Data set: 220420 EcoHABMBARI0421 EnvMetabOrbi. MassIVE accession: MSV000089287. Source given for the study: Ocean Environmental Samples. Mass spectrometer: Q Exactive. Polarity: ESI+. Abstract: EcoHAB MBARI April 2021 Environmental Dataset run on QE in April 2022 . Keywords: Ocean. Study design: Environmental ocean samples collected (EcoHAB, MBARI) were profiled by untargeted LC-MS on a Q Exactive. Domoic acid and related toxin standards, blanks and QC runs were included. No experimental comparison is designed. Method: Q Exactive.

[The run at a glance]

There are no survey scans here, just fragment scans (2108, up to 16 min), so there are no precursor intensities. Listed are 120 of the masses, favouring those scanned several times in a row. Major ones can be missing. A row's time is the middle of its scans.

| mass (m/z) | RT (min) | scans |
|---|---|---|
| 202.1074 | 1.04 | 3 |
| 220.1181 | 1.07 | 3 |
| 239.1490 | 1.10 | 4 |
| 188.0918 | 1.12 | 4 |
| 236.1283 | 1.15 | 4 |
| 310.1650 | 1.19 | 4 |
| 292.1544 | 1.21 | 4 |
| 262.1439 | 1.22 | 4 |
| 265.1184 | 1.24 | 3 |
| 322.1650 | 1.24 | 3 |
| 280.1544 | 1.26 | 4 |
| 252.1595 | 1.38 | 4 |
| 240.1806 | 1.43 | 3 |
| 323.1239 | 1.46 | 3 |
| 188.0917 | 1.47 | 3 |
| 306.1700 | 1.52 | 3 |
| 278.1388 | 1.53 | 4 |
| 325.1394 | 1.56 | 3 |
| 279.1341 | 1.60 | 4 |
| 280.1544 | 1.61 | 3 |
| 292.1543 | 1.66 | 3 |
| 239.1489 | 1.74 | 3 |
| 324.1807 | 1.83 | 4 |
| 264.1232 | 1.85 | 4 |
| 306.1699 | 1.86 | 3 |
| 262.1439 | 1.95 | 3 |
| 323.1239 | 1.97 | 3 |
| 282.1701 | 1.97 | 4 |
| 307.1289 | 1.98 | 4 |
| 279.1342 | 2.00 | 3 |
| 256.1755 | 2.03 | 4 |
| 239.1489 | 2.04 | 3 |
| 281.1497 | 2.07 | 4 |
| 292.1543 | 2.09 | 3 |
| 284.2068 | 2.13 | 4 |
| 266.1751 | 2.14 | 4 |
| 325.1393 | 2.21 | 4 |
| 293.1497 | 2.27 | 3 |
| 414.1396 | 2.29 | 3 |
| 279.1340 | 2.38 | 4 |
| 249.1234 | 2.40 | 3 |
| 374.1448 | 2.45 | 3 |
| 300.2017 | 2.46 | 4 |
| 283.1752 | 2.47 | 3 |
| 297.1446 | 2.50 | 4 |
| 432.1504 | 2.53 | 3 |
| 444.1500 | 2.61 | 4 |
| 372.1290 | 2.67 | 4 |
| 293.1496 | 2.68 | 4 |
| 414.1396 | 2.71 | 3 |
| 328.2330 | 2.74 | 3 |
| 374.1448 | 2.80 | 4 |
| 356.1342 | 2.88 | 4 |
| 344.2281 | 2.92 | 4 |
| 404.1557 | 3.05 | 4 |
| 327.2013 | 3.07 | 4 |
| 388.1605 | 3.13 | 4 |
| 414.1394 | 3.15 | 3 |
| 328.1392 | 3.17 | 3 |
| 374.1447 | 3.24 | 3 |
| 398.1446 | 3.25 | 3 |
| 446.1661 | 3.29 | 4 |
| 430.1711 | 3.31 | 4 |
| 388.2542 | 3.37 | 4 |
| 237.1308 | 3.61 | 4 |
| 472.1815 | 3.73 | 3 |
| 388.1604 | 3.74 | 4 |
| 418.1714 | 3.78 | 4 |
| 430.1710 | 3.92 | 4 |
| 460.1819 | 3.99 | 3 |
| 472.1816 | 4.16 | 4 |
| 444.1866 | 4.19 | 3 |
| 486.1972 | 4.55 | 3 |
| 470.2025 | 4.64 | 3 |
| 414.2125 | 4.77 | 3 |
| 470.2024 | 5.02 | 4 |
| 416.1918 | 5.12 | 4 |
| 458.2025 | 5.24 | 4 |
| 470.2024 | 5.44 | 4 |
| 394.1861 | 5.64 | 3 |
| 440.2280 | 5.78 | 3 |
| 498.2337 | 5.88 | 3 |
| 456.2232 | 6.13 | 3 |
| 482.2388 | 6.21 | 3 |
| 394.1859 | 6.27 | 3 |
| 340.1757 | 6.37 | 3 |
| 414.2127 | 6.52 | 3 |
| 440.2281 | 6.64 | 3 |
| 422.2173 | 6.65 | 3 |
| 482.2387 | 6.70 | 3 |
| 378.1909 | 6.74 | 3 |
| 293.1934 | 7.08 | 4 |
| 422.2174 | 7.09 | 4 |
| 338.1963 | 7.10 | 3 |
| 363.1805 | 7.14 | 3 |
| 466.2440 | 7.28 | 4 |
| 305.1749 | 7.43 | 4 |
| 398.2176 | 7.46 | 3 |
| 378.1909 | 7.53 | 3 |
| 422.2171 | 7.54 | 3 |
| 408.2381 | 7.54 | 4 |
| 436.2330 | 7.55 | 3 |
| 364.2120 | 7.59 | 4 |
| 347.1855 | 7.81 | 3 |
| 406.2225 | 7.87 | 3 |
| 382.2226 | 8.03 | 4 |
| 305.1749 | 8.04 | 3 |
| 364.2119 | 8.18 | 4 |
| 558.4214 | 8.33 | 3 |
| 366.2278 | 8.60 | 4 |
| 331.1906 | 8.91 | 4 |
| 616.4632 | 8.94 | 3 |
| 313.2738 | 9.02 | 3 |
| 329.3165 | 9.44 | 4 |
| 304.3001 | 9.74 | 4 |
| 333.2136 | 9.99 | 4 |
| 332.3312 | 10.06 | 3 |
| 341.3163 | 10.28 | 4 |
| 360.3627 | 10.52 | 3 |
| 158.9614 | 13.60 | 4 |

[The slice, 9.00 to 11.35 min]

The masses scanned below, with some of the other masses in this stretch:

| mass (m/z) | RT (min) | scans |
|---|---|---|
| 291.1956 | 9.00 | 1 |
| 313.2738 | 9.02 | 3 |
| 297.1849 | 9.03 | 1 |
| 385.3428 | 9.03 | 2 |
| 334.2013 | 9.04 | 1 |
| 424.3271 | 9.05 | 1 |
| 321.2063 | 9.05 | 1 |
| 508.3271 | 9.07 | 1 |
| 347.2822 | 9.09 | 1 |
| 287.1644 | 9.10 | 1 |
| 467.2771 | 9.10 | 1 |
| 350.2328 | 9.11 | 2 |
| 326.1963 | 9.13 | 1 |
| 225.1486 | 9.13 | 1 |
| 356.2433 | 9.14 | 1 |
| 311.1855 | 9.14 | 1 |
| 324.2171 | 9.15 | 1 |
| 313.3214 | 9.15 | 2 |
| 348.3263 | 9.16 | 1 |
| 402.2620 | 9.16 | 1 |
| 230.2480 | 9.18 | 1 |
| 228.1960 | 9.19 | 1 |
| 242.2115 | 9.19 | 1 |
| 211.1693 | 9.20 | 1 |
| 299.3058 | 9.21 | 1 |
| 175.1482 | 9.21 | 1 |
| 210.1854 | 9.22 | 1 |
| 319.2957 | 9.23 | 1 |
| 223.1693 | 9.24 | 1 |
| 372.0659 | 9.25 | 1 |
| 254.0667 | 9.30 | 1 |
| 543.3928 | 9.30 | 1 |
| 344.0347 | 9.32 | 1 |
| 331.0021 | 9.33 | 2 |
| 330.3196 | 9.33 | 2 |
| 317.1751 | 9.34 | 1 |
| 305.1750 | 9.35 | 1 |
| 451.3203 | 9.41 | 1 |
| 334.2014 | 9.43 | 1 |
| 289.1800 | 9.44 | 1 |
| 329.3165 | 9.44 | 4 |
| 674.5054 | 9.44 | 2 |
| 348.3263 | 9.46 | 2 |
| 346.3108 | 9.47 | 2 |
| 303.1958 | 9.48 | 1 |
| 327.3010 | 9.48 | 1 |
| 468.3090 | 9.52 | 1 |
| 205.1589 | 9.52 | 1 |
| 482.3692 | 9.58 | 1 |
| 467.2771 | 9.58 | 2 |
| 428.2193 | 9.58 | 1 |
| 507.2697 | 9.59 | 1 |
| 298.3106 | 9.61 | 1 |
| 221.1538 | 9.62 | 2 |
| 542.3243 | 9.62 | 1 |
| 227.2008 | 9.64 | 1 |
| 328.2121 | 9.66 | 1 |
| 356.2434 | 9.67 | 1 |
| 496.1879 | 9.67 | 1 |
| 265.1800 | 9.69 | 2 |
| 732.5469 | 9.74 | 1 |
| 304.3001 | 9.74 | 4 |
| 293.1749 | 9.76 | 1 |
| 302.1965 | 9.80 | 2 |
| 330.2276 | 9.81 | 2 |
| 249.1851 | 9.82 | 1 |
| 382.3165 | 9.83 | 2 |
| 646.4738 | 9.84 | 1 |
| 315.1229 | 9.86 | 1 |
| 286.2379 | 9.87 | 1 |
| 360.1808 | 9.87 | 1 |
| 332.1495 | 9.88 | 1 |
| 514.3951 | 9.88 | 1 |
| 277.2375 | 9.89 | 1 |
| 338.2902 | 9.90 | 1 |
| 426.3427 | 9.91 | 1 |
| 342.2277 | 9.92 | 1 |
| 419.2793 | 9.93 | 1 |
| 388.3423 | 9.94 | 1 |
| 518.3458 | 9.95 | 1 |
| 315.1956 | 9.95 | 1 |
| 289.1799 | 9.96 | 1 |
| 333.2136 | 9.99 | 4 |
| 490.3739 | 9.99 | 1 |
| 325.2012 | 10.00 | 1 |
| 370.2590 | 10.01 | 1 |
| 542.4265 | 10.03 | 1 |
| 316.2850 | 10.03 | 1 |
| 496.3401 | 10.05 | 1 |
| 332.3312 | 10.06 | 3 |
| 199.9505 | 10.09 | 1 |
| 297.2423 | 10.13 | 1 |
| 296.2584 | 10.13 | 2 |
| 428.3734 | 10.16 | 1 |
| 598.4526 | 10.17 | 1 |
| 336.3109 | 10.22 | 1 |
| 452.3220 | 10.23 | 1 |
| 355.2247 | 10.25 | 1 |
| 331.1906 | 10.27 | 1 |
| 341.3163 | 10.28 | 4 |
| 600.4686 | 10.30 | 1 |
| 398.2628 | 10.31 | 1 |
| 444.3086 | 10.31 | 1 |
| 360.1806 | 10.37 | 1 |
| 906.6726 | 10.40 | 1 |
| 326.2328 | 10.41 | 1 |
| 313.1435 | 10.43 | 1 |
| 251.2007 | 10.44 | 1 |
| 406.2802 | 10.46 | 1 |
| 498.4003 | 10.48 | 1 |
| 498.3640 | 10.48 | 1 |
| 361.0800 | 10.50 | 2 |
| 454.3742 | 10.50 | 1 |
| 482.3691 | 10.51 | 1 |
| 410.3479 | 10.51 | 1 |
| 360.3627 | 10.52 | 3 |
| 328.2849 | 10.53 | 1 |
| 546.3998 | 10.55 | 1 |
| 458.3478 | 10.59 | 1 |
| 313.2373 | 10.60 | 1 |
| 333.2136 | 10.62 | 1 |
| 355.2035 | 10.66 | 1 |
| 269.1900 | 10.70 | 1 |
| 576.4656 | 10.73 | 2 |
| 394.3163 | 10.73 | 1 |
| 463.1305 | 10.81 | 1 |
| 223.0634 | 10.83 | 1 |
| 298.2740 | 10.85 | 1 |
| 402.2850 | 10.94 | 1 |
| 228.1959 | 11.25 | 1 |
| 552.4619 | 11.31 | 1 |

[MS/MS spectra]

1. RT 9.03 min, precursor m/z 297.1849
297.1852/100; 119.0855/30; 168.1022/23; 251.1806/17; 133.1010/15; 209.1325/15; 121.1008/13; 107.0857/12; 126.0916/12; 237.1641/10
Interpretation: The ion is C20H25O2+.
Annotated peaks:
107.0857 C8H11+ (C12H14O2 lost)
119.0855 C9H11+ (C11H14O2 lost)
121.1008 C9H13+ (C11H12O2 lost)
133.1010 C10H13+ (C10H12O2 lost)
209.1325 C16H17+ (C4H8O2 lost)
237.1641 C18H21+ (C2H4O2 lost)
251.1806 C19H23+ (CH2O2 lost)
297.1852 C20H25O2+ (precursor)

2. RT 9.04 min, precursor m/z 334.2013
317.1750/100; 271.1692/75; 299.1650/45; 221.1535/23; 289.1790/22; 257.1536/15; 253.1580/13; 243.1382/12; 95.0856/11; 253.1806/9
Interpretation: Likely formula C19H24O4 ([M+NH4]+, ion C19H28NO4+).
Annotated peaks:
95.0856 C7H11+
221.1535 C14H21O2+ (C5H7NO2 lost)
243.1382 C16H19O2+ (C3H9NO2 lost)
253.1580 C18H21O+
253.1806 C15H25O3+ (C4H3NO lost)
257.1536 C17H21O2+ (C2H7NO2 lost)
271.1692 C18H23O2+ (CH5NO2 lost)
289.1790 C18H25O3+ (CH3NO lost)
299.1650 C19H23O3+ (H2O + NH3 lost)
317.1750 C19H25O4+ (NH3 lost)

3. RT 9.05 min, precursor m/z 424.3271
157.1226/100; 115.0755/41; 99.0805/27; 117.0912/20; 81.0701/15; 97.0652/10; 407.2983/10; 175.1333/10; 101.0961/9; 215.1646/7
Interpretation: [M+NH4]+ of C21H42O7; best candidate, uncertain: C=CCOCC(C)OCC(C)OCC(C)OCC(C)OCC(C)OCC(C)O.
Candidates for C21H42O7 [M+NH4]+, with the chance of each:
C=CCOCC(C)OCC(C)OCC(C)OCC(C)OCC(C)OCC(C)O 0.60
not listed 0.40
Annotated peaks:
81.0701 C6H9+
97.0652 C6H9O+
99.0805 C6H11O+
101.0961 C6H13O+
115.0755 C6H11O2+
117.0912 C6H13O2+
157.1226 C9H17O2+
175.1333 C9H19O3+
215.1646 C12H23O3+

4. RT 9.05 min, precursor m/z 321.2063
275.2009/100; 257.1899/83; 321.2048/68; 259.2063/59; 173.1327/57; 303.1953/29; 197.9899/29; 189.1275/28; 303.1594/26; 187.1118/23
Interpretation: Likely formula C19H28O4 ([M+H]+, ion C19H29O4+).
Annotated peaks:
173.1327 C13H17+ (C6H12O4 lost)
187.1118 C13H15O+ (C6H14O3 lost)
189.1275 C13H17O+ (C6H12O3 lost)
257.1899 C18H25O+ (CH2O2 + H2O lost)
259.2063 C18H27O+ (CH2O3 lost)
275.2009 C18H27O2+ (CH2O2 lost)
303.1953 C19H27O3+ (H2O lost)
321.2048 C19H29O4+ (precursor)

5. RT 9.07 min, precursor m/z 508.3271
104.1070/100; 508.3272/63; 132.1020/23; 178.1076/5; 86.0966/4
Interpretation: Likely CCC=CCC=CCC=CCC=CCC=CCC(=O)OCC(O)COC(OCC[N+](C)(C)C)C(=O)[O-] or a close isomer (C28H45NO7, [M+H]+).
Annotated peaks:
86.0966 C5H12N+
104.1070 C5H14NO+
132.1020 C6H14NO2+
178.1076 C7H16NO4+
508.3272 C28H46NO7+ (precursor)

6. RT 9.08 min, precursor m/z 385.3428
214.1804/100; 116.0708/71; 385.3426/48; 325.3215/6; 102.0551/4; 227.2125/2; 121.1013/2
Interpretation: Likely formula C22H44N2O3 ([M+H]+, ion C22H45N2O3+).
Annotated peaks:
116.0708 C5H10NO2+
214.1804 C12H24NO2+ (C10H21NO lost)
325.3215 C20H41N2O+ (C2H4O2 lost)
385.3426 C22H45N2O3+ (precursor)

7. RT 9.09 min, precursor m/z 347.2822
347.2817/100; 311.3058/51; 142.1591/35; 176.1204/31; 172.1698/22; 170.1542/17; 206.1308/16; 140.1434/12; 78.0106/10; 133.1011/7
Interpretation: Mass differences fit HCl to 311.3058. Small ions: 172.1698 C10H22NO+, 170.1542 C10H20NO+, 142.1591 C9H20N+, 140.1434 C9H18N+, 133.1011 C10H13+.

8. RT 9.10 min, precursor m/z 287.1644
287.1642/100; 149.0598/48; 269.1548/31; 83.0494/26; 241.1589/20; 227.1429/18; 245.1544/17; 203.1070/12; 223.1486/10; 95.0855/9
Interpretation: The ion is C18H23O3+.
Annotated peaks:
83.0494 C5H7O+
95.0855 C7H11+ (C11H12O3 lost)
149.0598 C9H9O2+ (C9H14O lost)
203.1070 C13H15O2+ (C5H8O lost)
223.1486 C17H19+ (CH2O2 + H2O lost)
227.1429 C16H19O+ (C2H4O2 lost)
241.1589 C17H21O+ (CH2O2 lost)
245.1544 C16H21O2+ (C2H2O lost)
269.1548 C18H21O2+ (H2O lost)
287.1642 C18H23O3+ (precursor)

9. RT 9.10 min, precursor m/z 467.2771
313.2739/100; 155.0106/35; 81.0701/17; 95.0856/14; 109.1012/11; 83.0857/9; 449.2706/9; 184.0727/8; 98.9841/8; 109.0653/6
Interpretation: Best ion formula, uncertain: C22H44O8P+.
Annotated peaks:
81.0701 C6H9+
83.0857 C6H11+
95.0856 C7H11+
98.9841 H4O4P+
109.0653 C7H9O+
109.1012 C8H13+
155.0106 C3H8O5P+
313.2739 C19H37O3+ (C3H7O5P lost)

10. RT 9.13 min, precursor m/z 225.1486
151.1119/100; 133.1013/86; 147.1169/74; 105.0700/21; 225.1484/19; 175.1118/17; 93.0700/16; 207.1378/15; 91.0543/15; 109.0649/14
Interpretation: Likely formula C13H20O3 ([M+H]+, ion C13H21O3+).
Candidates for C13H20O3 [M+H]+, with the chance of each:
Methyl jasmonate, CCC=CCC1C(=O)CCC1CC(=O)OC 0.22
not listed 0.78
Annotated peaks:
91.0543 C7H7+ (C6H14O3 lost)
93.0700 C7H9+ (C6H12O3 lost)
105.0700 C8H9+ (C5H12O3 lost)
109.0649 C7H9O+ (C6H12O2 lost)
133.1013 C10H13+ (C3H8O3 lost)
147.1169 C11H15+ (C2H6O3 lost)
151.1119 C10H15O+ (C3H6O2 lost)
175.1118 C12H15O+
207.1378 C13H19O2+ (H2O lost)
225.1484 C13H21O3+ (precursor)

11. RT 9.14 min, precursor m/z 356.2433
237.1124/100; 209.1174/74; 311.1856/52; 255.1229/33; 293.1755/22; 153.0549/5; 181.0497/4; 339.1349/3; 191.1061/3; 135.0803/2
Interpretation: Likely formula C19H30O5 ([M+NH4]+, ion C19H34NO5+).
Annotated peaks:
153.0549 C8H9O3+
181.0497 C9H9O4+
209.1174 C12H17O3+ (C7H17NO2 lost)
255.1229 C13H19O5+ (C6H15N lost)
293.1755 C17H25O4+
311.1856 C17H27O5+ (C2H7N lost)

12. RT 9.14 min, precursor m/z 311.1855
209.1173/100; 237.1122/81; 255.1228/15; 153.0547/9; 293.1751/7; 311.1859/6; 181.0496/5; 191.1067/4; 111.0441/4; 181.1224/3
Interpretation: Best ion formula, uncertain: C17H27O5+.
Annotated peaks:
153.0547 C8H9O3+ (C9H18O2 lost)
181.0496 C9H9O4+ (C8H18O lost)
191.1067 C12H15O2+ (C5H12O3 lost)
209.1173 C12H17O3+ (C5H10O2 lost)
237.1122 C13H17O4+ (C4H10O lost)
255.1228 C13H19O5+ (C4H8 lost)
293.1751 C17H25O4+ (H2O lost)
311.1859 C17H27O5+ (precursor)

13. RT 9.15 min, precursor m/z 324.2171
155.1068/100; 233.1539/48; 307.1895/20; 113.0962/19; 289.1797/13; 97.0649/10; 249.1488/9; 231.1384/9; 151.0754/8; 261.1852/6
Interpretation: Likely formula C18H26O4 ([M+NH4]+, ion C18H30NO4+).
Annotated peaks:
97.0649 C6H9O+
113.0962 C7H13O+
151.0754 C9H11O2+ (C9H19NO2 lost)
155.1068 C9H15O2+ (C9H15NO2 lost)
231.1384 C15H19O2+
233.1539 C15H21O2+ (C3H9NO2 lost)
249.1488 C15H21O3+ (C3H9NO lost)
261.1852 C17H25O2+ (CH5NO2 lost)
289.1797 C18H25O3+ (H2O + NH3 lost)
307.1895 C18H27O4+ (NH3 lost)

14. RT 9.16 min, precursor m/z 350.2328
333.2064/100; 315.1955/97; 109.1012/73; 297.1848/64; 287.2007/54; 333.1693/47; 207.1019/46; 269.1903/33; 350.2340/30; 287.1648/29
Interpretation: Likely formula C20H28O4 ([M+NH4]+, ion C20H32NO4+).
Annotated peaks:
109.1012 C8H13+
207.1019 C12H15O3+ (C8H17NO lost)
269.1903 C19H25O+
287.1648 C18H23O3+
287.2007 C19H27O2+ (CH5NO2 lost)
297.1848 C20H25O2+ (2 H2O + NH3 lost)
315.1955 C20H27O3+ (H2O + NH3 lost)
333.2064 C20H29O4+ (NH3 lost)
350.2340 C20H32NO4+ (precursor)

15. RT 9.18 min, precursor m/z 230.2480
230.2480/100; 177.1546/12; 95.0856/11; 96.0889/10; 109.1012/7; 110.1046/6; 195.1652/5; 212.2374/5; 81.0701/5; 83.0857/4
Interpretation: The ion is C14H32NO+.

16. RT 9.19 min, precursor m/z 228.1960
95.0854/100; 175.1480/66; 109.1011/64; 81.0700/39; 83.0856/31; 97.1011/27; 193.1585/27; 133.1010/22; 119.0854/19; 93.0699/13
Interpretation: The ion is C13H26NO2+.
Annotated peaks:
81.0700 C6H9+ (C7H17NO2 lost)
83.0856 C6H11+ (C7H15NO2 lost)
93.0699 C7H9+
95.0854 C7H11+ (C6H15NO2 lost)
97.1011 C7H13+ (C6H13NO2 lost)
109.1011 C8H13+ (C5H13NO2 lost)
119.0854 C9H11+
133.1010 C10H13+
175.1480 C13H19+ (2 H2O + NH3 lost)
193.1585 C13H21O+ (H2O + NH3 lost)

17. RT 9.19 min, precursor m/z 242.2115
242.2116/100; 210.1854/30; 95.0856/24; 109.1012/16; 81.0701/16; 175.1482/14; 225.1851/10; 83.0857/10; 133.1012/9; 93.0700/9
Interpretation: The ion is C14H28NO2+.
Annotated peaks:
81.0701 C6H9+ (C8H19NO2 lost)
83.0857 C6H11+ (C8H17NO2 lost)
93.0700 C7H9+
95.0856 C7H11+ (C7H17NO2 lost)
109.1012 C8H13+ (C6H15NO2 lost)
133.1012 C10H13+
175.1482 C13H19+
210.1854 C13H24NO+ (CH4O lost)
225.1851 C14H25O2+ (NH3 lost)
242.2116 C14H28NO2+ (precursor)

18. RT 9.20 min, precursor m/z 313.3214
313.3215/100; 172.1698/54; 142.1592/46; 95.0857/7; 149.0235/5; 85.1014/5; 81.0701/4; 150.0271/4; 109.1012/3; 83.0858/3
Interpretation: Likely formula C19H40N2O ([M+H]+, ion C19H41N2O+). Likely class: Carboxylic acids and derivatives.
Annotated peaks:
81.0701 C6H9+
83.0858 C6H11+
85.1014 C6H13+
95.0857 C7H11+
109.1012 C8H13+
142.1592 C9H20N+ (C10H21NO lost)
172.1698 C10H22NO+ (C9H19N lost)
313.3215 C19H41N2O+ (precursor)

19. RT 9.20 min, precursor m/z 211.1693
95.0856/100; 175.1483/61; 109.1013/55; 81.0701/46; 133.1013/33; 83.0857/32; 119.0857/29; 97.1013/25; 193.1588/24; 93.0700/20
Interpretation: Probably FA 13:1;O, C13H24O3, as [M+H-H2O]+.
Annotated peaks:
81.0701 C6H9+ (C7H14O2 lost)
83.0857 C6H11+ (C7H12O2 lost)
93.0700 C7H9+ (C6H14O2 lost)
95.0856 C7H11+ (C6H12O2 lost)
97.1013 C7H13+ (C6H10O2 lost)
109.1013 C8H13+ (C5H10O2 lost)
133.1013 C10H13+
175.1483 C13H19+ (2 H2O lost)
193.1588 C13H21O+ (H2O lost)

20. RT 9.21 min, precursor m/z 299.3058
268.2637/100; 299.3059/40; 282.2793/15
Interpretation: Tentatively N-[3-(methylamino)propyl]tetradecanamide, CCCCCCCCCCCCCC(=O)NCCCNC or a related isomer (C18H38N2O, [M+H]+).
Annotated peaks:
268.2637 C17H34NO+ (CH5N lost)
282.2793 C18H36NO+ (NH3 lost)
299.3059 C18H39N2O+ (precursor)

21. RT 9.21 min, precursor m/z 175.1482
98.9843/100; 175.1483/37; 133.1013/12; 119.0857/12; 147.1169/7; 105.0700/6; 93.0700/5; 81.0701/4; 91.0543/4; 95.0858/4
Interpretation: The ion is C13H19+. Possibly formed in the source. Much of the strong signal is not assigned to this ion.

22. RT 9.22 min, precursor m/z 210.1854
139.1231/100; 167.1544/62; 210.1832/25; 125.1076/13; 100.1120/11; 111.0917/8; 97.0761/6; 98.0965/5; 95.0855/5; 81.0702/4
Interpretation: Best ion formula, uncertain: C13H24NO+. Much of the strong signal is not assigned to this ion.

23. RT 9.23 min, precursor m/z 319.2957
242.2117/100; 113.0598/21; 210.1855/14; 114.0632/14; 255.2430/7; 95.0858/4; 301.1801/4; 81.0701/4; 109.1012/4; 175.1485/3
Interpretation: Small ions: 113.0598 C6H9O2+. Candidate ion formulas, none certain: C17H39N2O3+ 0.09.

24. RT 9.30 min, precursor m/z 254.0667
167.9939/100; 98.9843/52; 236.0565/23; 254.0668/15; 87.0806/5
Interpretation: Likely formula C12H15NOS2 ([M+H]+, ion C12H16NOS2+). A better scan would help confirm this.
Annotated peaks:
87.0806 C5H11O+ (C7H5NS2 lost)
167.9939 C7H6NS2+ (C5H10O lost)
236.0565 C12H14NS2+ (H2O lost)
254.0668 C12H16NOS2+ (precursor)

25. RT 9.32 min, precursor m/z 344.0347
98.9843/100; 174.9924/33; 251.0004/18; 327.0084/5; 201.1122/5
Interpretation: Likely formula C9H18Cl3O4P ([M+NH4]+, ion C9H22Cl3NO4P+). Likely class: Organic phosphoric acids and derivatives.
Annotated peaks:
327.0084 C9H19Cl3O4P+ (NH3 lost)

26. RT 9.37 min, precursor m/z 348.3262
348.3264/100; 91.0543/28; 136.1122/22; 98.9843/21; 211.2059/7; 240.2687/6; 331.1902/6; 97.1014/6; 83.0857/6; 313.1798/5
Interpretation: The ion is C23H42NO+.
Candidates for C23H42NO [M]+, with the chance of each:
CCCCCCCCCCCCCC(O)[N+](C)(C)Cc1ccccc1 (in silico) 0.05
benzyl-(1-hydroxytetradecan-2-yl)-dimethylazanium, CCCCCCCCCCCCC(CO)[N+](C)(C)Cc1ccccc1 0.03
CCCCCCCCCCC(O)CCC[N+](C)(C)Cc1ccccc1 (in silico) 0.03
CCCCCCCCCCCCC(O)C[N+](C)(C)Cc1ccccc1 (in silico) 0.03
not listed 0.86
Annotated peaks:
83.0857 C6H11+
91.0543 C7H7+
97.1014 C7H13+
136.1122 C9H14N+
211.2059 C14H27O+ (C9H15N lost)
240.2687 C16H34N+ (C7H8O lost)
348.3264 C23H42NO+ (precursor)

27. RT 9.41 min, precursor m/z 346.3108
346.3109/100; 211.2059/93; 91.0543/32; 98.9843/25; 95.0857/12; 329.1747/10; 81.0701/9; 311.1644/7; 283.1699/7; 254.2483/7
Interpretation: The ion is C23H40NO+.
Annotated peaks:
81.0701 C6H9+
91.0543 C7H7+
95.0857 C7H11+
211.2059 C14H27O+ (C9H13N lost)
254.2483 C16H32NO+ (C7H8 lost)
346.3109 C23H40NO+ (precursor)

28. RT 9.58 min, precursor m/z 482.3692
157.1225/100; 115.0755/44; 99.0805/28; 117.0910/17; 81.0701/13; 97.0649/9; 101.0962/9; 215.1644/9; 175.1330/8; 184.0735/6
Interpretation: Likely formula C24H48O8 ([M+NH4]+, ion C24H52NO8+).
Candidates for C24H48O8 [M+NH4]+, with the chance of each:
C=CCOCC(C)OCC(C)OCC(C)OCC(C)OCC(C)OCC(C)OCC(C)O (in silico) 0.16
1,5,9,13,17,21,25,29-octaoxacyclodotriacontane, C1COCCCOCCCOCCCOCCCOCCCOCCCOCCCOC1 0.05
CCC(C)(C)C(=O)OCCCOCCCOCCCOCCCOCCCOCCCO 0.05
not listed 0.74
Annotated peaks:
81.0701 C6H9+
97.0649 C6H9O+
99.0805 C6H11O+
101.0962 C6H13O+
115.0755 C6H11O2+
117.0910 C6H13O2+
157.1225 C9H17O2+
175.1330 C9H19O3+
215.1644 C12H23O3+

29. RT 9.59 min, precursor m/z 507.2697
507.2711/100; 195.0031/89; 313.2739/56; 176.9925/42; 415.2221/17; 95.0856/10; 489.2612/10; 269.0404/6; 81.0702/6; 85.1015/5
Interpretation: Lipid LPG 16:0 (C22H45O9P, [M+Na]+); chains and positions are not fixed.
Annotated peaks:
81.0702 C6H9+
85.1015 C6H13+
95.0856 C7H11+
176.9925 C3H7NaO5P+
195.0031 C3H9NaO6P+
269.0404 C6H15NaO8P+
313.2739 C19H37O3+ (C3H8NaO6P lost)
415.2221 C19H37NaO6P+ (C3H8O3 lost)
507.2711 C22H45NaO9P+ (precursor)

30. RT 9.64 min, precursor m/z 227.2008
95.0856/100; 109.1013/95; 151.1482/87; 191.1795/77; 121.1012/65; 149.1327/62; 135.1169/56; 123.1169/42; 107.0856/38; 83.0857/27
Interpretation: The ion is C14H27O2+.
Annotated peaks:
83.0857 C6H11+ (C8H16O2 lost)
95.0856 C7H11+ (C7H16O2 lost)
107.0856 C8H11+
109.1013 C8H13+ (C6H14O2 lost)
121.1012 C9H13+
123.1169 C9H15+ (C5H12O2 lost)
149.1327 C11H17+
151.1482 C11H19+ (C3H8O2 lost)
191.1795 C14H23+ (2 H2O lost)

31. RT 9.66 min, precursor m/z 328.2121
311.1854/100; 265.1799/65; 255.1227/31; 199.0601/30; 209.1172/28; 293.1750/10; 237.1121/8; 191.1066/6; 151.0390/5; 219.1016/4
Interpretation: The ion is C17H30NO5+.
Annotated peaks:
151.0390 C8H7O3+
199.0601 C9H11O5+ (C8H19N lost)
209.1172 C12H17O3+ (C5H13NO2 lost)
255.1227 C13H19O5+ (C4H11N lost)
265.1799 C16H25O3+ (CH5NO2 lost)
293.1750 C17H25O4+ (H2O + NH3 lost)
311.1854 C17H27O5+ (NH3 lost)

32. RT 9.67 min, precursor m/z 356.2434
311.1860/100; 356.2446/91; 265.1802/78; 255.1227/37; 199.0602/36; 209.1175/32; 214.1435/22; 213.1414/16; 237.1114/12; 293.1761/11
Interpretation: The ion is C19H34NO5+.
Annotated peaks:
199.0602 C9H11O5+ (C10H23N lost)
209.1175 C12H17O3+ (C7H17NO2 lost)
214.1435 C11H20NO3+ (C8H14O2 lost)
255.1227 C13H19O5+ (C6H15N lost)
265.1802 C16H25O3+ (C3H9NO2 lost)
311.1860 C17H27O5+ (C2H7N lost)
356.2446 C19H34NO5+ (precursor)

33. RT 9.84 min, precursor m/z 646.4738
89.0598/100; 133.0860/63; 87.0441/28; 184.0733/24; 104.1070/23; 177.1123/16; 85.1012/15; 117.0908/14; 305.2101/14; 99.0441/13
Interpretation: The ion is C31H68NO12+. Likely class: Organooxygen compounds.
Annotated peaks:
85.1012 C6H13+
87.0441 C4H7O2+
89.0598 C4H9O2+
99.0441 C5H7O2+
117.0908 C6H13O2+
133.0860 C6H13O3+
177.1123 C8H17O4+

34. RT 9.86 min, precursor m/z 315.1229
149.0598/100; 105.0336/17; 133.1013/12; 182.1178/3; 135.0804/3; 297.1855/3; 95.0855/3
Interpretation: [M+H]+ of C18H18O5, probably Diethylene glycol dibenzoate, O=C(OCCOCCOC(=O)c1ccccc1)c1ccccc1.
Candidates for C18H18O5 [M+H]+, with the chance of each:
Diethylene glycol dibenzoate, O=C(OCCOCCOC(=O)c1ccccc1)c1ccccc1 0.80
not listed 0.20
Annotated peaks:
105.0336 C7H5O+ benzoyl
133.1013 C10H13+ (C8H6O5 lost)
149.0598 C9H9O2+ (C9H10O3 lost)

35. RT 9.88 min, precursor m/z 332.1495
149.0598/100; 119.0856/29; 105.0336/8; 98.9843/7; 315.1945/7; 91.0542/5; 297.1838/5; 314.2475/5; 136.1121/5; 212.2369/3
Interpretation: Elutes with scan 34, and together they fit one molecule, C18H18O5, as [M+H]+ there and [M+NH4]+ here. So this ion is probably C18H22NO5+.
Annotated peaks:
91.0542 C7H7+
105.0336 C7H5O+
119.0856 C9H11+
136.1121 C9H14N+ (C9H8O5 lost)
149.0598 C9H9O2+ (C9H13NO3 lost)

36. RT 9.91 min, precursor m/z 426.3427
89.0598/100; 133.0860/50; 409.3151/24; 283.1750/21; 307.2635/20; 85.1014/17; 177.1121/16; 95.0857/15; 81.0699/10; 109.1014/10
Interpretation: Likely formula C21H44O7 ([M+NH4]+, ion C21H48NO7+).
Candidates for C21H44O7 [M+NH4]+, with the chance of each:
CCCCCCCCCOCCOCCOCCOCCOCCOCCO 0.49
not listed 0.51
Annotated peaks:
81.0699 C6H9+
85.1014 C6H13+
89.0598 C4H9O2+
95.0857 C7H11+
109.1014 C8H13+
133.0860 C6H13O3+
177.1121 C8H17O4+
283.1750 C12H27O7+ (C9H21N lost)
307.2635 C20H35O2+
409.3151 C21H45O7+ (NH3 lost)

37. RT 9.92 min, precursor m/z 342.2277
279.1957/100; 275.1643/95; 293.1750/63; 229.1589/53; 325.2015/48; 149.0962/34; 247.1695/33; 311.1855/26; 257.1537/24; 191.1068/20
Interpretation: Likely formula C18H28O5 ([M+NH4]+, ion C18H32NO5+).
Annotated peaks:
149.0962 C10H13O+ (C8H19NO4 lost)
229.1589 C16H21O+
247.1695 C16H23O2+
257.1537 C17H21O2+
275.1643 C17H23O3+
279.1957 C17H27O3+ (CH5NO2 lost)
293.1750 C17H25O4+
311.1855 C17H27O5+ (CH5N lost)
325.2015 C18H29O5+ (NH3 lost)

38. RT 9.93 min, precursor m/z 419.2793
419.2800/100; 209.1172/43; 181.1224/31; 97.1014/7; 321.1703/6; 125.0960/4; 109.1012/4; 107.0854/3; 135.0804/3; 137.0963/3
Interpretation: The ion is C25H39O5+. Likely class: Prenol lipids.
Annotated peaks:
97.1014 C7H13+
107.0854 C8H11+
109.1012 C8H13+
125.0960 C8H13O+
135.0804 C9H11O+
137.0963 C9H13O+
181.1224 C11H17O2+
209.1172 C12H17O3+
321.1703 C18H25O5+ (C7H14 lost)
419.2800 C25H39O5+ (precursor)

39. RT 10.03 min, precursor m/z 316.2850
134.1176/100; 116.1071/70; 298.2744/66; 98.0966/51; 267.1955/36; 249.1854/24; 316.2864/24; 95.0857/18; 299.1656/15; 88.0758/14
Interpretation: Likely formula C18H37NO3 ([M+H]+, ion C18H38NO3+). Likely class: Fatty Acyls.
Annotated peaks:
88.0758 C4H10NO+
95.0857 C7H11+
98.0966 C6H12N+
116.1071 C6H14NO+
134.1176 C6H16NO2+ (C12H22O lost)
298.2744 C18H36NO2+ (H2O lost)
316.2864 C18H38NO3+ (precursor)

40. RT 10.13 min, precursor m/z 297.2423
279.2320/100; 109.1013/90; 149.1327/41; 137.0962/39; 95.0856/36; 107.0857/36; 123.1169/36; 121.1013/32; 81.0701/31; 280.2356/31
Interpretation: The ion is C18H33O3+.
Annotated peaks:
81.0701 C6H9+
95.0856 C7H11+
107.0857 C8H11+ (C10H22O3 lost)
109.1013 C8H13+ (C10H20O3 lost)
121.1013 C9H13+ (C9H20O3 lost)
123.1169 C9H15+ (C9H18O3 lost)
137.0962 C9H13O+ (C9H20O2 lost)
149.1327 C11H17+ (C7H16O3 lost)
279.2320 C18H31O2+ (H2O lost)

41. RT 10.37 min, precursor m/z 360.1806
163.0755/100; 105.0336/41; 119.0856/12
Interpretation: The ion is C20H26NO5+.
Annotated peaks:
105.0336 C7H5O+
119.0856 C9H11+
163.0755 C10H11O2+ (C10H15NO3 lost)

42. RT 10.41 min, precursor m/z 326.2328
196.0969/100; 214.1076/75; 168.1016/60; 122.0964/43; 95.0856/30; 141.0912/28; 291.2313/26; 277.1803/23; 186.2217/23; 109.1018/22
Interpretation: Likely formula C18H31NO4 ([M+H]+, ion C18H32NO4+).
Annotated peaks:
95.0856 C7H11+
109.1018 C8H13+
122.0964 C8H12N+
141.0912 C8H13O2+ (C10H19NO2 lost)
168.1016 C9H14NO2+ (C9H18O2 lost)
186.2217 C12H28N+ (C6H4O4 lost)
196.0969 C10H14NO3+ (C8H18O lost)
214.1076 C10H16NO4+ (C8H16 lost)
277.1803 C17H25O3+

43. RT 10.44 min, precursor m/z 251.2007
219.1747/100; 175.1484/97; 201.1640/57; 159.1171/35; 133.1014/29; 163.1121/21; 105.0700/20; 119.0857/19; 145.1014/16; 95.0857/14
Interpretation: The ion is C16H27O2+.
Annotated peaks:
95.0857 C7H11+ (C9H16O2 lost)
105.0700 C8H9+ (C8H18O2 lost)
119.0857 C9H11+ (C7H16O2 lost)
133.1014 C10H13+ (C6H14O2 lost)
163.1121 C11H15O+ (C5H12O lost)
175.1484 C13H19+ (C3H8O2 lost)
201.1640 C15H21+
219.1747 C15H23O+ (CH4O lost)

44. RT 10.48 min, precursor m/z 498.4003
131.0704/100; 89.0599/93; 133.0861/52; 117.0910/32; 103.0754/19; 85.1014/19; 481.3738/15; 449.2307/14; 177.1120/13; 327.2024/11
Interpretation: Likely formula C25H52O8 ([M+NH4]+, ion C25H56NO8+).
Candidates for C25H52O8 [M+NH4]+, with the chance of each:
CCCCCCCCCCCOCCOCCOCCOCCOCCOCCOCCO 0.29
not listed 0.71
Annotated peaks:
85.1014 C6H13+
89.0599 C4H9O2+
103.0754 C5H11O2+
117.0910 C6H13O2+
131.0704 C6H11O3+
133.0861 C6H13O3+
177.1120 C8H17O4+
327.2024 C14H31O8+ (C11H25N lost)
481.3738 C25H53O8+ (NH3 lost)

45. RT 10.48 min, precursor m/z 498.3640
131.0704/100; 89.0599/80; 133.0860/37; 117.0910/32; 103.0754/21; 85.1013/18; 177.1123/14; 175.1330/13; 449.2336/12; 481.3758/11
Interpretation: Likely formula C24H48O9 ([M+NH4]+, ion C24H52NO9+).
Annotated peaks:
85.1013 C6H13+
89.0599 C4H9O2+
103.0754 C5H11O2+
117.0910 C6H13O2+
131.0704 C6H11O3+
133.0860 C6H13O3+
175.1330 C9H19O3+
177.1123 C8H17O4+

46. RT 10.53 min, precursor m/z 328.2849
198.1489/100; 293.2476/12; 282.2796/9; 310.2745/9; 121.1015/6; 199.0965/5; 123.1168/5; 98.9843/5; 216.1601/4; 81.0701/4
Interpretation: The ion is C19H38NO3+.
Annotated peaks:
81.0701 C6H9+
121.1015 C9H13+
123.1168 C9H15+
198.1489 C11H20NO2+ (C8H18O lost)
216.1601 C11H22NO3+ (C8H16 lost)
282.2796 C18H36NO+ (CH2O2 lost)
293.2476 C19H33O2+ (H2O + NH3 lost)
310.2745 C19H36NO2+ (H2O lost)

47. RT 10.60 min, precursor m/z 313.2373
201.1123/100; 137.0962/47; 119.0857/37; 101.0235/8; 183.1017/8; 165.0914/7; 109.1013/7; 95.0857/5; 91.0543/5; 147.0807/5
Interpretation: Likely formula C18H32O4 ([M+H]+, ion C18H33O4+).
Annotated peaks:
91.0543 C7H7+
95.0857 C7H11+
101.0235 C4H5O3+
109.1013 C8H13+
119.0857 C9H11+
137.0962 C9H13O+ (C9H20O3 lost)
147.0807 C10H11O+
165.0914 C10H13O2+
183.1017 C10H15O3+ (C8H18O lost)
201.1123 C10H17O4+ (C8H16 lost)

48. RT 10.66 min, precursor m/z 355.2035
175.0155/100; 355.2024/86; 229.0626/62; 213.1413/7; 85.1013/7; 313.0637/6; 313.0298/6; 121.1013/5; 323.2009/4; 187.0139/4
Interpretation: Likely formula C19H31O4P ([M+H]+, ion C19H32O4P+). Likely class: Organic phosphoric acids and derivatives.
Annotated peaks:
85.1013 C6H13+
121.1013 C9H13+
175.0155 C6H8O4P+ (C13H24 lost)
229.0626 C10H14O4P+ (C9H18 lost)
355.2024 C19H32O4P+ (precursor)

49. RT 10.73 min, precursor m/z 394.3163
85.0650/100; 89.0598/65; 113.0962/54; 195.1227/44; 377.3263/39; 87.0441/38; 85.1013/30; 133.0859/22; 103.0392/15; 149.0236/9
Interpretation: Likely formula C20H40O6 ([M+NH4]+, ion C20H44NO6+).
Annotated peaks:
85.0650 C5H9O+
85.1013 C6H13+
87.0441 C4H7O2+
89.0598 C4H9O2+
103.0392 C4H7O3+
113.0962 C7H13O+
133.0859 C6H13O3+
195.1227 C8H19O5+ (C12H25NO lost)

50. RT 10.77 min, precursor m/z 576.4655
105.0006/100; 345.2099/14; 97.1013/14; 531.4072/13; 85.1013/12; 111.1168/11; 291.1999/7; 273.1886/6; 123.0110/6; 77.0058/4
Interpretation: Likely formula C32H62O5S ([M+NH4]+, ion C32H66NO5S+).
Annotated peaks:
77.0058 C2H5OS+
85.1013 C6H13+
97.1013 C7H13+
105.0006 C3H5O2S+
111.1168 C8H15+
123.0110 C3H7O3S+
273.1886 C15H29O2S+
291.1999 C15H31O3S+
531.4072 C30H59O5S+ (C2H7N lost)

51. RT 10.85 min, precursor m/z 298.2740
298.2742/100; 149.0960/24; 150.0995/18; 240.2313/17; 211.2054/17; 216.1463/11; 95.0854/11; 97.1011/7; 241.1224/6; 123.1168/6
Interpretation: The ion is C18H36NO2+.
Annotated peaks:
95.0854 C7H11+
97.1011 C7H13+
123.1168 C9H15+ (C9H21NO2 lost)
149.0960 C10H13O+
211.2054 C14H27O+ (C4H9NO lost)
298.2742 C18H36NO2+ (precursor)

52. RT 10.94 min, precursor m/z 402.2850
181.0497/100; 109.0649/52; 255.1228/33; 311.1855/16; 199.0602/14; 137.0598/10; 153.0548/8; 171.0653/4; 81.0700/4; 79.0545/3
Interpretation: Likely formula C21H36O6 ([M+NH4]+, ion C21H40NO6+).
Candidates for C21H36O6 [M+NH4]+, with the chance of each:
tributyl cyclohexane-1,2,4-tricarboxylate, CCCCOC(=O)C1CCC(C(=O)OCCCC)C(C(=O)OCCCC)C1 0.22
tributyl cyclohexane-1,2,3-tricarboxylate, CCCCOC(=O)C1CCCC(C(=O)OCCCC)C1C(=O)OCCCC 0.13
tributyl cyclohexane-1,3,5-tricarboxylate, CCCCOC(=O)C1CC(C(=O)OCCCC)CC(C(=O)OCCCC)C1 0.11
tris(2-methylpropyl) cyclohexane-1,2,3-tricarboxylate, CC(C)COC(=O)C1CCCC(C(=O)OCC(C)C)C1C(=O)OCC(C)C 0.09
tris(2-methylpropyl) cyclohexane-1,3,5-tricarboxylate, CC(C)COC(=O)C1CC(C(=O)OCC(C)C)CC(C(=O)OCC(C)C)C1 0.07
not listed 0.38
Annotated peaks:
81.0700 C6H9+
109.0649 C7H9O+
137.0598 C8H9O2+
153.0548 C8H9O3+
171.0653 C8H11O4+
181.0497 C9H9O4+
199.0602 C9H11O5+

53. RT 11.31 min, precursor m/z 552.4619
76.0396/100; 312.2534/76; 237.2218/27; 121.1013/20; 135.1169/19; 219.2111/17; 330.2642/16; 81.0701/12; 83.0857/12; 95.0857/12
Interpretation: The ion is C33H62NO5+.
Annotated peaks:
76.0396 C2H6NO2+
81.0701 C6H9+
83.0857 C6H11+
95.0857 C7H11+
121.1013 C9H13+
135.1169 C10H15+
219.2111 C16H27+
237.2218 C16H29O+
312.2534 C18H34NO3+
330.2642 C18H36NO4+

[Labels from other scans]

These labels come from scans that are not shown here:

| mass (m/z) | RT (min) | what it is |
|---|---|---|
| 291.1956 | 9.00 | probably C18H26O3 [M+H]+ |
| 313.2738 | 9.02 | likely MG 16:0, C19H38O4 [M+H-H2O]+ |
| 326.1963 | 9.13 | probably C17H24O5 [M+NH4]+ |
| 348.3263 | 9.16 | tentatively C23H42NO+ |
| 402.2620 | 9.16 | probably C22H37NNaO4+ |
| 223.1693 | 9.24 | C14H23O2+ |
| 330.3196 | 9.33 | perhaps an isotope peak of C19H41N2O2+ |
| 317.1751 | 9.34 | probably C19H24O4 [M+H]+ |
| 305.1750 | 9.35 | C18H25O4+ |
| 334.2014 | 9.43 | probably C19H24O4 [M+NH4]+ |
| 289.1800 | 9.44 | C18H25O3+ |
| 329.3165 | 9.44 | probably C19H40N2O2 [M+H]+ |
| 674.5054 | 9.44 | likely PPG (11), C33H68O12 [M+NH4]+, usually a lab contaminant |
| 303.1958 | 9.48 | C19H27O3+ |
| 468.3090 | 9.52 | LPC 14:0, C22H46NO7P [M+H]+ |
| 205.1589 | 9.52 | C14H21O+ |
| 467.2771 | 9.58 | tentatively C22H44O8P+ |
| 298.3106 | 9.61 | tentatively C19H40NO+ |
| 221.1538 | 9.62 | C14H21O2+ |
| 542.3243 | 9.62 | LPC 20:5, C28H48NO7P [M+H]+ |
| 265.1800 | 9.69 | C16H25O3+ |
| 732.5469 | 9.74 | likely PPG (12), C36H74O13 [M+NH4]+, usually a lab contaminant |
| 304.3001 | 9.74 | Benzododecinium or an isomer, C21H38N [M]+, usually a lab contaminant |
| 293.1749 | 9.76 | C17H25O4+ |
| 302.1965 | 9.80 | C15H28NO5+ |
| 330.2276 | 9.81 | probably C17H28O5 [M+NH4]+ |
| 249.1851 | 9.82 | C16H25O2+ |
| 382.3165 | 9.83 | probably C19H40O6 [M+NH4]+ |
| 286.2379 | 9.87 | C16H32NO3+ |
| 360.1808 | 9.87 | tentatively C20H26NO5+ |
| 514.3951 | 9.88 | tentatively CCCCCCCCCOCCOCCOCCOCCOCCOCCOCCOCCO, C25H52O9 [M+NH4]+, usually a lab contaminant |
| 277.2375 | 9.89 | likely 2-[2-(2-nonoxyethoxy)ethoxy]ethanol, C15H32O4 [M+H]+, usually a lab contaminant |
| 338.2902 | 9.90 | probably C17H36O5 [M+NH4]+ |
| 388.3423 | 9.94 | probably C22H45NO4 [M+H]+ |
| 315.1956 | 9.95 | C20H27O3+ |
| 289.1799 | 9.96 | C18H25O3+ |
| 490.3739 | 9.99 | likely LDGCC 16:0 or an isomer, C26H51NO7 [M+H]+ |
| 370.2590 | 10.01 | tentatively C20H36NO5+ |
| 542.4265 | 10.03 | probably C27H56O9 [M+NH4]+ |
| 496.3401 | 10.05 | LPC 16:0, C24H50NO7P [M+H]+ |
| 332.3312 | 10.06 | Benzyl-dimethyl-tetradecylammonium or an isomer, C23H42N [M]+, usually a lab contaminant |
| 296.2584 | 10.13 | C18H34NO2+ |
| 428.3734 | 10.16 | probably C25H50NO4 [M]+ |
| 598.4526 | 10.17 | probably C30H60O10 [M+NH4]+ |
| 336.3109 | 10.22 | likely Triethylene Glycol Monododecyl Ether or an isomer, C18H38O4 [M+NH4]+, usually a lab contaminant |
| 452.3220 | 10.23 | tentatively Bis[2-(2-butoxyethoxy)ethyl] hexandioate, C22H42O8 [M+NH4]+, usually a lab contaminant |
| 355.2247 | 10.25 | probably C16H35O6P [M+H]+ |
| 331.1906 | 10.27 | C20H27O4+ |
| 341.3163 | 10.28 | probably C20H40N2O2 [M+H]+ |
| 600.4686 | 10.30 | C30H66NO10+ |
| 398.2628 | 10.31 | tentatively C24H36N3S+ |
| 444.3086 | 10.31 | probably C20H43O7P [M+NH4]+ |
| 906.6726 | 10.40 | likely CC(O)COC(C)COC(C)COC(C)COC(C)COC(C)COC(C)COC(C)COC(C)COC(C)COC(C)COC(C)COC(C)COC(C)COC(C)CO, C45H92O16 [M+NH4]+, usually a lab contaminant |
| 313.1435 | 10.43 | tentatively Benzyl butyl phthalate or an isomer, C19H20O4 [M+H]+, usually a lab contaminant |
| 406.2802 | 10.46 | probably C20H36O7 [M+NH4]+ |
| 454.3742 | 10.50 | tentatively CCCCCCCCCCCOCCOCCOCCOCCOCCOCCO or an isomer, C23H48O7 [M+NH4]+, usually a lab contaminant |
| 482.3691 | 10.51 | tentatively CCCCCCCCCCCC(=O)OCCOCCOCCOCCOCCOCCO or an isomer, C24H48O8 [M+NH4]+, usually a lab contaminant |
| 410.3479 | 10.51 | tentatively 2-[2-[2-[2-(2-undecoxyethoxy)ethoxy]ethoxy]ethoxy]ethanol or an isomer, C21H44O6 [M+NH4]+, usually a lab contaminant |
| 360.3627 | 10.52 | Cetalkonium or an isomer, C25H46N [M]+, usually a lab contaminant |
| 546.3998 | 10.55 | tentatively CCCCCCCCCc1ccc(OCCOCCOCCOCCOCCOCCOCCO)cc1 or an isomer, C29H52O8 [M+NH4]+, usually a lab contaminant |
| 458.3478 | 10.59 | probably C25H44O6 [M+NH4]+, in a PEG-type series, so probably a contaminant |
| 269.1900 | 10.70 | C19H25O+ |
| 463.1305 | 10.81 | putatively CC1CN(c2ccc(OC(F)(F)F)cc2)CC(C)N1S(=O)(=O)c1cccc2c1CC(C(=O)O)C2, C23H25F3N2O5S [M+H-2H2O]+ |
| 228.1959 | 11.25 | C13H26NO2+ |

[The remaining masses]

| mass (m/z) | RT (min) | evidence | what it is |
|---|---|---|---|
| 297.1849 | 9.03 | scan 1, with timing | probably [M+H-2H2O]+ of the molecule that gives 350.2328 (C20H28O4) |
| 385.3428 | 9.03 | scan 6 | probably C22H44N2O3 [M+H]+ |
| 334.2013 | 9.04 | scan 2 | probably C19H24O4 [M+NH4]+ |
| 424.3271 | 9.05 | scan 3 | tentatively C=CCOCC(C)OCC(C)OCC(C)OCC(C)OCC(C)OCC(C)O, C21H42O7 [M+NH4]+, usually a lab contaminant |
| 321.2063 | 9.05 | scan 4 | probably C19H28O4 [M+H]+ |
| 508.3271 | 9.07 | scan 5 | likely CCC=CCC=CCC=CCC=CCC=CCC(=O)OCC(O)COC(OCC[N+](C)(C)C)C(=O)[O-] or an isomer, C28H45NO7 [M+H]+ |
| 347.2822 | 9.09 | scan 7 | unknown |
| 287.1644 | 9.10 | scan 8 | C18H23O3+ |
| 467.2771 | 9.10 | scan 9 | tentatively C22H44O8P+ |
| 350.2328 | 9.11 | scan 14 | probably C20H28O4 [M+NH4]+ |
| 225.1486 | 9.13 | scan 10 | probably C13H20O3 [M+H]+ |
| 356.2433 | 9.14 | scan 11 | probably C19H30O5 [M+NH4]+ |
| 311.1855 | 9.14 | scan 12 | tentatively C17H27O5+ |
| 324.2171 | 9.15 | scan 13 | probably C18H26O4 [M+NH4]+ |
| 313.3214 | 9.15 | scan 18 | probably C19H40N2O [M+H]+ |
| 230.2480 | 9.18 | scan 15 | probably C14H32NO+ |
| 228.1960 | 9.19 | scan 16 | C13H26NO2+ |
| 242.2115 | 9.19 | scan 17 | C14H28NO2+ |
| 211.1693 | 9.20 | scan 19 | likely FA 13:1;O, C13H24O3 [M+H-H2O]+ |
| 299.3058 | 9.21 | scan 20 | tentatively N-[3-(methylamino)propyl]tetradecanamide or an isomer, C18H38N2O [M+H]+, usually a lab contaminant |
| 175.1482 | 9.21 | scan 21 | probably C13H19+ (the spectrum may be mixed) |
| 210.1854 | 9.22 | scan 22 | tentatively C13H24NO+ (the spectrum may be mixed) |
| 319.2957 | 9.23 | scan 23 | unknown |
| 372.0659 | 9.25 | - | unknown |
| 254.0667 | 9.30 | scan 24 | probably C12H15NOS2 [M+H]+ |
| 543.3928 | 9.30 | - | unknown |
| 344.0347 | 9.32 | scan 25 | probably C9H18Cl3O4P [M+NH4]+ |
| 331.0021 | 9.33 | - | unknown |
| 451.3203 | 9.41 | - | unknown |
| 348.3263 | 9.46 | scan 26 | C23H42NO+ |
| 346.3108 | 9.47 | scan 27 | C23H40NO+ |
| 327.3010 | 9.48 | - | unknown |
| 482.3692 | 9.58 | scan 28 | probably C24H48O8 [M+NH4]+ |
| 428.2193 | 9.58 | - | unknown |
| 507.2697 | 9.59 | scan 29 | LPG 16:0, C22H45O9P [M+Na]+ |
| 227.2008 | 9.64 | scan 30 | C14H27O2+ |
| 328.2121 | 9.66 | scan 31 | C17H30NO5+ |
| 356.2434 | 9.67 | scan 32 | C19H34NO5+ |
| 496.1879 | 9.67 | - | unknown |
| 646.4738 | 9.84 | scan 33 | C31H68NO12+ |
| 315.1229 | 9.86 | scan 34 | likely Diethylene glycol dibenzoate, C18H18O5 [M+H]+, usually a lab contaminant |
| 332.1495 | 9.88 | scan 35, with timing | probably [M+NH4]+ of the molecule that gives 315.1229 (likely Diethylene glycol dibenzoate), usually a lab contaminant |
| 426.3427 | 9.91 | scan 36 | probably C21H44O7 [M+NH4]+ |
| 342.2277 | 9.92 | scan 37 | probably C18H28O5 [M+NH4]+ |
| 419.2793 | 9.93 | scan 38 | C25H39O5+ |
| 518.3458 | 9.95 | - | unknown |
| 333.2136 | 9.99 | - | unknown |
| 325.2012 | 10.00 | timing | probably [M+H]+ of the molecule that gives 342.2277 (C18H28O5) |
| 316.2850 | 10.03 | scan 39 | probably C18H37NO3 [M+H]+ |
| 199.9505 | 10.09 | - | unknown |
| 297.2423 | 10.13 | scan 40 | C18H33O3+ |
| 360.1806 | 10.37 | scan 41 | C20H26NO5+ |
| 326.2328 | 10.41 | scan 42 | probably C18H31NO4 [M+H]+ |
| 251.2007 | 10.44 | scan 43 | C16H27O2+ |
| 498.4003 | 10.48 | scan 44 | probably C25H52O8 [M+NH4]+ |
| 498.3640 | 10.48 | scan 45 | probably C24H48O9 [M+NH4]+ |
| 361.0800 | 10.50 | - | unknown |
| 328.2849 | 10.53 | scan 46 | C19H38NO3+ |
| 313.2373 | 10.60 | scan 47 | probably C18H32O4 [M+H]+ |
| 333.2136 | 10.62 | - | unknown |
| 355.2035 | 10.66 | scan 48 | probably C19H31O4P [M+H]+ |
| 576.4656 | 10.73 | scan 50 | probably C32H62O5S [M+NH4]+ |
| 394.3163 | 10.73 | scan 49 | probably C20H40O6 [M+NH4]+ |
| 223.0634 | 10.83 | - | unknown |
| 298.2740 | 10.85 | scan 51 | C18H36NO2+ |
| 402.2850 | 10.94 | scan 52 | probably C21H36O6 [M+NH4]+ |
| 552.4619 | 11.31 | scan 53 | C33H62NO5+ |

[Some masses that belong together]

- At 9.11 min, 2 masses probably come from one molecule, C20H28O4: 350.2328 [M+NH4]+ and 297.1849 [M+H-2H2O]+.
- At 9.86 min, 2 masses probably come from one molecule, likely Diethylene glycol dibenzoate (C18H18O5), usually a lab contaminant: 315.1229 [M+H]+ and 332.1495 [M+NH4]+.
- At 9.92 min, 2 masses probably come from one molecule, C18H28O5: 342.2277 [M+NH4]+ and 325.2012 [M+H]+.